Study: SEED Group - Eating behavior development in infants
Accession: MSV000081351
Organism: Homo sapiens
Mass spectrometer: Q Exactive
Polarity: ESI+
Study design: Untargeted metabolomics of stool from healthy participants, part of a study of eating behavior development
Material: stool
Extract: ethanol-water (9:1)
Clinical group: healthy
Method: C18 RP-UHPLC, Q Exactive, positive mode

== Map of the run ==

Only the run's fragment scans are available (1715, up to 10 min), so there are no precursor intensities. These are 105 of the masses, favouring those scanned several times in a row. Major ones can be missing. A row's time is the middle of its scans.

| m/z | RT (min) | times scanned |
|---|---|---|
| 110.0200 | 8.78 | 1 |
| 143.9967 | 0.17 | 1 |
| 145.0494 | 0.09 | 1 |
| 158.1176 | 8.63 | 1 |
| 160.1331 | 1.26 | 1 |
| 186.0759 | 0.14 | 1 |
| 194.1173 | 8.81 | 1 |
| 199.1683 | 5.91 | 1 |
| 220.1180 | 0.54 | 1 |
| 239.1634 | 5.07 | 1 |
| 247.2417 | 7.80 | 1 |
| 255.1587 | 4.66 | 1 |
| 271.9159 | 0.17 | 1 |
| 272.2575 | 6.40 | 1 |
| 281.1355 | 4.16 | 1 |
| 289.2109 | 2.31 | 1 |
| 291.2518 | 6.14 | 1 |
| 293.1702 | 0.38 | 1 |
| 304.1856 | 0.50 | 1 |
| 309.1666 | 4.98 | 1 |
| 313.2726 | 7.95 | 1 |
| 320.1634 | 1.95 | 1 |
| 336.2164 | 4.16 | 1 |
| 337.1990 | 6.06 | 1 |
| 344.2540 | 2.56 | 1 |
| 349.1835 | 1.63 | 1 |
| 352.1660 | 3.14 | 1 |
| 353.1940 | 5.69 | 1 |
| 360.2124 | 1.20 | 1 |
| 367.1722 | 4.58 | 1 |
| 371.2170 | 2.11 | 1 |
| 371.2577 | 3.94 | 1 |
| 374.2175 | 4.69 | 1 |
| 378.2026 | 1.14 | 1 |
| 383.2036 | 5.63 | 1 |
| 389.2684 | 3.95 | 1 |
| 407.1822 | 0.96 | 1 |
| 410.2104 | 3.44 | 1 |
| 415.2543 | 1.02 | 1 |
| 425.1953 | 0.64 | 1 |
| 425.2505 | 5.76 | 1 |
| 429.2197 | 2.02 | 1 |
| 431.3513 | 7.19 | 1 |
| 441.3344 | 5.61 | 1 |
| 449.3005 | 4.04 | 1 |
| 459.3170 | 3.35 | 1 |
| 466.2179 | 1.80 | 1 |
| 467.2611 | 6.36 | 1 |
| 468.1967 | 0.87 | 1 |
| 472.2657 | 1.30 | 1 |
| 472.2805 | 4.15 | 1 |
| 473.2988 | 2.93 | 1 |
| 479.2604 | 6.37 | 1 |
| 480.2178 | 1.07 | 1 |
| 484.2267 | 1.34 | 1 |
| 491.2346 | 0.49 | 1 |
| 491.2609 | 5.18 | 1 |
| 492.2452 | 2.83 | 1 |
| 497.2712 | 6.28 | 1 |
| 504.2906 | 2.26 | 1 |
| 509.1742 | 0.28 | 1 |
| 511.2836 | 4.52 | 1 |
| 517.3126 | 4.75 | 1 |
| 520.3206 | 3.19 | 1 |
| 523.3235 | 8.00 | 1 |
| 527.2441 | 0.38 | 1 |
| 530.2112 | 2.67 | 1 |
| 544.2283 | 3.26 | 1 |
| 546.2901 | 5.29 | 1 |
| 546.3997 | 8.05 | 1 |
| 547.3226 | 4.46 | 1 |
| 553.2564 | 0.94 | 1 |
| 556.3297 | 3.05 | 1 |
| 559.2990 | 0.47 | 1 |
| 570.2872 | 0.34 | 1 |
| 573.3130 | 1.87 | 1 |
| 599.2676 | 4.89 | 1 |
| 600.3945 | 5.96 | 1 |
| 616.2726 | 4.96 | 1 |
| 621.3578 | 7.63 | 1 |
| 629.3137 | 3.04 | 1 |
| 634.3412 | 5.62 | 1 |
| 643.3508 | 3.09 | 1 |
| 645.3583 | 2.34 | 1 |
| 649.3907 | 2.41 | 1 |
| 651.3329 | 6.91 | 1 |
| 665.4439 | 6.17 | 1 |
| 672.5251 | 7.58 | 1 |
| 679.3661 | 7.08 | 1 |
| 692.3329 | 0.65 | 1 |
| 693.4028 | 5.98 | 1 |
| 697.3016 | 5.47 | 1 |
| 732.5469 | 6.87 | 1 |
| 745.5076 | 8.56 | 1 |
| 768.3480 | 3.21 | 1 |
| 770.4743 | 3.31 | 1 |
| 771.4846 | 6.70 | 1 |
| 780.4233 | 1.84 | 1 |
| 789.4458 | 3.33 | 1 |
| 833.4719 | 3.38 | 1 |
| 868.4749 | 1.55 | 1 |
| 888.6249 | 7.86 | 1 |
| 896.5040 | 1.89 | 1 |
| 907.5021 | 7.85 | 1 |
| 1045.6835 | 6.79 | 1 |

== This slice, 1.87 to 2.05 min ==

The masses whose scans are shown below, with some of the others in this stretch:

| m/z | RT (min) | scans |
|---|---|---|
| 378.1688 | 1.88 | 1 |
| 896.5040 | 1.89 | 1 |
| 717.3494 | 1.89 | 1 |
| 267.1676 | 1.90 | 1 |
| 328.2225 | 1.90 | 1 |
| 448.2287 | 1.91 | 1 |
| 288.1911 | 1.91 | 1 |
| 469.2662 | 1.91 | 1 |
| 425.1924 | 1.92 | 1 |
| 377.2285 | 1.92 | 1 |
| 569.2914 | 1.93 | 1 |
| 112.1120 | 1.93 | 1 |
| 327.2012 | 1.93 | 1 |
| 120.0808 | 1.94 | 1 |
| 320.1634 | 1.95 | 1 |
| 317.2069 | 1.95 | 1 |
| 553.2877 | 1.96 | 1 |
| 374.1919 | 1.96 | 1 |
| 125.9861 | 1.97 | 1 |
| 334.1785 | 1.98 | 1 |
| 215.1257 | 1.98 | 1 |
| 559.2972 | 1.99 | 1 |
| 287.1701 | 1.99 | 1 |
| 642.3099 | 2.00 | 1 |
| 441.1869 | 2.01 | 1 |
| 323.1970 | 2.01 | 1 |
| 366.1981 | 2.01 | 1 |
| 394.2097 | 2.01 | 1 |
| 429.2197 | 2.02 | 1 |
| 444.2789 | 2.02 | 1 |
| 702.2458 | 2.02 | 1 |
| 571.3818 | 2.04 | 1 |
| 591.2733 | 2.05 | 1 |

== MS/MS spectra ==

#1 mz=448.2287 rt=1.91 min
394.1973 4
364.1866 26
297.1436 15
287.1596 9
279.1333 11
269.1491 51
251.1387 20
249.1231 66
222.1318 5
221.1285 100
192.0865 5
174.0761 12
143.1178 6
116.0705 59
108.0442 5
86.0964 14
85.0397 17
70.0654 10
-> Ion C19H34N3O9+, likely [M+H]+ of C19H33N3O9; structure open. (p = 0.80).
Structure candidates for C19H33N3O9 [M+H]+, most likely first: CC(C)CC(NC(=O)CNCC(=O)C(O)C(O)C(O)CO)C(=O)N1CCCC1C(=O)O (in silico): 0.12 | CCC(C)C(NC(=O)CNCC(=O)C(O)C(O)C(O)CO)C(=O)N1CCCC1C(=O)O (in silico): 0.05 | other: 0.83

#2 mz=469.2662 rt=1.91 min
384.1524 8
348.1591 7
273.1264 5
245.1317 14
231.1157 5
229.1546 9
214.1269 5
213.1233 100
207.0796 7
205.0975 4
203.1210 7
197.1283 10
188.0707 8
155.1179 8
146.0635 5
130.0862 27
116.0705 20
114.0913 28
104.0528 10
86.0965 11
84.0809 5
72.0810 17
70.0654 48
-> Ion C22H37N4O7+, likely [M+H]+ of C22H36N4O7; structure open. (p = 0.91)

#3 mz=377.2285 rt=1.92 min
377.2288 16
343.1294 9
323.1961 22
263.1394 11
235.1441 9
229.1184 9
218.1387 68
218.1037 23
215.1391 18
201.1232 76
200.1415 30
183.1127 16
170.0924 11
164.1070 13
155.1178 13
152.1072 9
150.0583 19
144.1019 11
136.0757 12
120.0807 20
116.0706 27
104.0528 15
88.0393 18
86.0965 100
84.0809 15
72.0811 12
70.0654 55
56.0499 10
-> Mass differences fit 3 H2O to 323.1961. Ion C17H33N2O7+, likely [M+H]+ of C17H32N2O7; structure open. (p = 0.86) Likely class: Carboxylic acids and derivatives. This scan alone may not settle the call.

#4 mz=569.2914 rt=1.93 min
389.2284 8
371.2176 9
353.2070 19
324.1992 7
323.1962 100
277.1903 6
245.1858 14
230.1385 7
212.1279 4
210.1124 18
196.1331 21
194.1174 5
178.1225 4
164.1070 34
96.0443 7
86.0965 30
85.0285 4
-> Mass differences fit C12H20O10 to 245.1858. Small ions: 164.1070 C10H14NO+, 96.0443 C5H6NO+, 86.0965 C5H12N+. Often a marker: 86.0965 (leucine or isoleucine immonium); isomers are possible.

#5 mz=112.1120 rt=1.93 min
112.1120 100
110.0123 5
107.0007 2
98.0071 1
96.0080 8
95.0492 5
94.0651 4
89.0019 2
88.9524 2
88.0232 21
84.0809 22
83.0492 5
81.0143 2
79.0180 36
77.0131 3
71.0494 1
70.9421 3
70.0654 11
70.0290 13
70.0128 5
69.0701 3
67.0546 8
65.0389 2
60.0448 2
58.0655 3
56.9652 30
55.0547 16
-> Mass differences fit C2H4 to 84.0809, C3H6 to 70.0654, C2H7N to 67.0546. Ion formula C7H14N+; adduct and structure open.

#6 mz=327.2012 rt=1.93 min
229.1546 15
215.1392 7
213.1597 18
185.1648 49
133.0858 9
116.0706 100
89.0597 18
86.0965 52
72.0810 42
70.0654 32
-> Small ions: 116.0706 C5H10NO2+, 89.0597 C4H9O2+, 86.0965 C5H12N+, 72.0810 C4H10N+, 70.0654 C4H8N+. Often a marker: 89.0597 (polyethylene glycol unit), 86.0965 (leucine or isoleucine immonium), 70.0654 (proline immonium); isomers are possible. Formula candidates: C15H27N4O4+ 0.08.

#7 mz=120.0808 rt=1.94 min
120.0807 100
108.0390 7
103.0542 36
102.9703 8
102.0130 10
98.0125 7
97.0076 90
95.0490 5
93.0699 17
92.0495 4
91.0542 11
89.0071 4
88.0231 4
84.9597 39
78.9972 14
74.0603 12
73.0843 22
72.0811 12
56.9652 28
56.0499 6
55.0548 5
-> Mass differences fit NH3 to 103.0542, HCN to 93.0699. Ion formula C8H10N+; adduct and structure open.

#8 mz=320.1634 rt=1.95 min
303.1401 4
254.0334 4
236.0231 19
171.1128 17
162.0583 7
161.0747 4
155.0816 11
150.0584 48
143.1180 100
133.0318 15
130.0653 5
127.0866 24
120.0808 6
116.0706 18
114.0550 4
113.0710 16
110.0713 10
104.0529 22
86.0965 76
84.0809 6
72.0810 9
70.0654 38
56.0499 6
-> Best formula C13H25N3O4S as [M+H]+; not identified further.

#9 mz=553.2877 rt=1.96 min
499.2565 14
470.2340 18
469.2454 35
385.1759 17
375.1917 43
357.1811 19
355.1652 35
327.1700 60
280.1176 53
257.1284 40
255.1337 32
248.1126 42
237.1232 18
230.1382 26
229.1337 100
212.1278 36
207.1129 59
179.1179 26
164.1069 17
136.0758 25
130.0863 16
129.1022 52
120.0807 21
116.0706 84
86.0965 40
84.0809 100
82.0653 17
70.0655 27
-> Ion C26H41N4O9+, likely [M+H]+ of C26H40N4O9; structure open. (p = 0.94). Likely class: Carboxylic acids and derivatives.
Structure candidates for C26H40N4O9 [M+H]+, most likely first: NCCCCC(NCC(=O)C(O)C(O)C(O)CO)C(=O)NC(Cc1ccccc1)C(=O)N1CCCC1C(=O)O (in silico): 0.13 | NC(CCCCNCC(=O)C(O)C(O)C(O)CO)C(=O)NC(Cc1ccccc1)C(=O)N1CCCC1C(=O)O (in silico): 0.03 | other: 0.84

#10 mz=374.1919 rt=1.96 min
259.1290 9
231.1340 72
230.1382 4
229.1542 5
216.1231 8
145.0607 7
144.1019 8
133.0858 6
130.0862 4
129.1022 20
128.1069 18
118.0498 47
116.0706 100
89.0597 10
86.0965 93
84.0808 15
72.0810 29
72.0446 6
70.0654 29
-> Ion C16H28N3O7+, likely [M+H]+ of C16H27N3O7; structure open. (p = 1.00) Likely class: Carboxylic acids and derivatives.

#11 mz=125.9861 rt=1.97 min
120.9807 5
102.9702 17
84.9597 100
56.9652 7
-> Likely calcium adduct ion: CaC3H4NO2+. (p = 0.65)

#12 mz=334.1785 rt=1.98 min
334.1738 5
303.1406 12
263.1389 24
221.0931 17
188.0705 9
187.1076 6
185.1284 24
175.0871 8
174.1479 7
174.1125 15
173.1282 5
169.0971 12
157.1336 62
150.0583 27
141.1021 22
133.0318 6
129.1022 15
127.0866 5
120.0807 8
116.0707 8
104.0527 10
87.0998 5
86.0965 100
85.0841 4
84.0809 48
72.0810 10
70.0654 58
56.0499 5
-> Tentative composition C17H24N3O4+. (p = 0.64)

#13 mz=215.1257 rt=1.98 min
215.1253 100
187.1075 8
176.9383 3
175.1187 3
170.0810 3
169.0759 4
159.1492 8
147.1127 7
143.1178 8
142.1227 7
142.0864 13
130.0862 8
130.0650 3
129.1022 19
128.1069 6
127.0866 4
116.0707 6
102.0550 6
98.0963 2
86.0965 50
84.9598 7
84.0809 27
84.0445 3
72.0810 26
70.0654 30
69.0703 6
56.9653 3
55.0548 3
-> Reads as inorganic or metal-containing ion. This scan alone may not settle the call. (p = 0.68)

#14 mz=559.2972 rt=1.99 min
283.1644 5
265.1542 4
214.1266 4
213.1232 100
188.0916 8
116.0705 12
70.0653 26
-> Small ions: 116.0705 C5H10NO2+, 70.0653 C4H8N+. Often a marker: 70.0653 (proline immonium); isomers are possible. Formula candidates: C25H43N4O10+ 0.11.

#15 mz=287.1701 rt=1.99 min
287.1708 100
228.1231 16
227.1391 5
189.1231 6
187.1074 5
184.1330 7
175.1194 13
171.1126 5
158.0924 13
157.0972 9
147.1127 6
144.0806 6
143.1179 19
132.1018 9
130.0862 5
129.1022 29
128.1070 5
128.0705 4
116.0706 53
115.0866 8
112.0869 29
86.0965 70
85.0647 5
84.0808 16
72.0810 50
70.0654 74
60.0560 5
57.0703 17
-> Ion C12H23N4O4+, likely [M+H]+ of C12H22N4O4; structure open. (p = 0.89) Likely class: Carboxylic acids and derivatives.

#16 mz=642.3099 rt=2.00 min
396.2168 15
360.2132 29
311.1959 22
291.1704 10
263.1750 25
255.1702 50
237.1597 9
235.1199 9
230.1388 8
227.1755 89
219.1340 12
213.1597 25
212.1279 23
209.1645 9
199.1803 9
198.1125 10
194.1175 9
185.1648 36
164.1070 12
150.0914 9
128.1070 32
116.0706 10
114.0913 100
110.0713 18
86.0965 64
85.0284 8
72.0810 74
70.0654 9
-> Small ions: 128.1070 C7H14NO+, 114.0913 C6H12NO+, 110.0713 C5H8N3+, 86.0965 C5H12N+, 72.0810 C4H10N+. Often a marker: 110.0713 (histidine immonium), 86.0965 (leucine or isoleucine immonium); isomers are possible.

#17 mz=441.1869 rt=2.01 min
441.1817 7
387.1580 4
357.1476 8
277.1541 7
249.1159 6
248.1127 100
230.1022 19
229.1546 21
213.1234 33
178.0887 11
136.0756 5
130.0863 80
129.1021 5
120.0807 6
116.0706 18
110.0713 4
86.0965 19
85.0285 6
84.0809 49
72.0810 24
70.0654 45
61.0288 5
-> Small ions: 130.0863 C6H12NO2+, 86.0965 C5H12N+, 84.0809 C5H10N+, 72.0810 C4H10N+, 70.0654 C4H8N+. Often a marker: 86.0965 (leucine or isoleucine immonium), 84.0809 (lysine or pipecolate immonium), 70.0654 (proline immonium); isomers are possible. Formula candidates: C20H29N2O9+ 0.66; C21H33N2O4S2+ 0.12. Top candidate: [M+H]+ of C20H28N2O9.

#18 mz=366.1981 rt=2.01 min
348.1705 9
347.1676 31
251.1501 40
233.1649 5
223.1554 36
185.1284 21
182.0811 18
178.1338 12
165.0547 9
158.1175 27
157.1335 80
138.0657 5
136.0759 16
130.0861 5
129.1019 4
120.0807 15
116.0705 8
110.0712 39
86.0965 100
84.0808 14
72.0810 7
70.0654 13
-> Small ions: 158.1175 C8H16NO2+, 157.1335 C8H17N2O+, 136.0759 C8H10NO+, 110.0712 C5H8N3+, 86.0965 C5H12N+. Often a marker: 136.0759 (tyrosine immonium), 110.0712 (histidine immonium), 86.0965 (leucine or isoleucine immonium); isomers are possible. Formula candidates: C13H28N5O7+ 0.21.

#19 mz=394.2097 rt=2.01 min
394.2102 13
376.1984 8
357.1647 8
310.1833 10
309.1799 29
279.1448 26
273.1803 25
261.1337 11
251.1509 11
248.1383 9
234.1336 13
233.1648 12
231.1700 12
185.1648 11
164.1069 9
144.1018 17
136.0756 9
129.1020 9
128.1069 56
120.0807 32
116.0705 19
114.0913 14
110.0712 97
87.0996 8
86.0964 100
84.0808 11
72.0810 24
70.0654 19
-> Tentative composition C18H28N5O5+. (p = 0.63)

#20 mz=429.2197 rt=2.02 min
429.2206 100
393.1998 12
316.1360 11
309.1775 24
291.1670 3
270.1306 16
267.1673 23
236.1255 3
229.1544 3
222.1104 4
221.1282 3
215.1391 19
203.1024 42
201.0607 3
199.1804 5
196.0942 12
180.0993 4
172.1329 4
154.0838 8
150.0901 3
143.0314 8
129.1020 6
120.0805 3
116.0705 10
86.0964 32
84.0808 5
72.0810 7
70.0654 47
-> Mass differences fit 2 H2O to 393.1998, C6H10O5 to 267.1673. Ion C18H34N2NaO8+, likely [M+Na]+ of C18H34N2O8; structure open. (p = 0.89) Likely class: Carboxylic acids and derivatives. This scan alone may not settle the call.

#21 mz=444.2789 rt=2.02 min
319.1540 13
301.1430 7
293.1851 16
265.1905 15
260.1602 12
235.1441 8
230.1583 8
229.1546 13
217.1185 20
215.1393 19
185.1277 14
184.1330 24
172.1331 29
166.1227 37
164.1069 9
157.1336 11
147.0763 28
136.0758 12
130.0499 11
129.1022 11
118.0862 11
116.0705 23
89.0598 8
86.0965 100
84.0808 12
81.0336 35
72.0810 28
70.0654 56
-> Small ions: 166.1227 C10H16NO+, 147.0763 C5H11N2O3+, 86.0965 C5H12N+, 81.0336 C5H5O+, 70.0654 C4H8N+. Often a marker: 86.0965 (leucine or isoleucine immonium), 70.0654 (proline immonium); isomers are possible.

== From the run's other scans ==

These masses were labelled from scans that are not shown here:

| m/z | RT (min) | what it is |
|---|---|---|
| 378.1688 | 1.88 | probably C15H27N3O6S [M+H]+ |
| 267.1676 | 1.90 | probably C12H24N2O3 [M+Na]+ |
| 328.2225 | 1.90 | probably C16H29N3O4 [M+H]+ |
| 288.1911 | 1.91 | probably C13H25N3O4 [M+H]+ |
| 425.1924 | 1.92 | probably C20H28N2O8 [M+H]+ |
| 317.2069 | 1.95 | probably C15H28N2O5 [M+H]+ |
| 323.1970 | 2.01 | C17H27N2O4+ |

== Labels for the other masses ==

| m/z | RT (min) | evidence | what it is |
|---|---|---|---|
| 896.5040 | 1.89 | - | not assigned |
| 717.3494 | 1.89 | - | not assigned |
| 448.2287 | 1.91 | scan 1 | probably C19H33N3O9 [M+H]+ |
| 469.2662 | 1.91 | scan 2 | probably C22H36N4O7 [M+H]+ |
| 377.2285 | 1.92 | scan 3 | probably C17H32N2O7 [M+H]+ |
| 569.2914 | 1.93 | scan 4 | not assigned |
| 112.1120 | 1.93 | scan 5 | probably C7H14N+ |
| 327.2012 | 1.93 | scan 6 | not assigned |
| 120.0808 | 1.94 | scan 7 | probably C8H10N+ |
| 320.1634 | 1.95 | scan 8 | probably C13H25N3O4S [M+H]+ |
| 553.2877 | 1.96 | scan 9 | probably C26H40N4O9 [M+H]+ |
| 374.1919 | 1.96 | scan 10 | probably C16H27N3O7 [M+H]+ |
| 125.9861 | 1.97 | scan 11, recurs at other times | probably a calcium adduct ion (perhaps background, or a peak's tail) |
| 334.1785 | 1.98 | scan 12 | tentatively C17H24N3O4+ |
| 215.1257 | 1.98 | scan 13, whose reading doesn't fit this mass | not assigned |
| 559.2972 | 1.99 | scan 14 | not assigned |
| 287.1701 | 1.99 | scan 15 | probably C12H22N4O4 [M+H]+ |
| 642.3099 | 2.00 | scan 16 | not assigned |
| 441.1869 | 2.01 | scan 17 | not assigned |
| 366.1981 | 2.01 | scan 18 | not assigned |
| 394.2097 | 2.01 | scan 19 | tentatively C18H28N5O5+ |
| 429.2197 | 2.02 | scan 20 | probably C18H34N2O8 [M+Na]+ |
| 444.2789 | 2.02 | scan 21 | not assigned |
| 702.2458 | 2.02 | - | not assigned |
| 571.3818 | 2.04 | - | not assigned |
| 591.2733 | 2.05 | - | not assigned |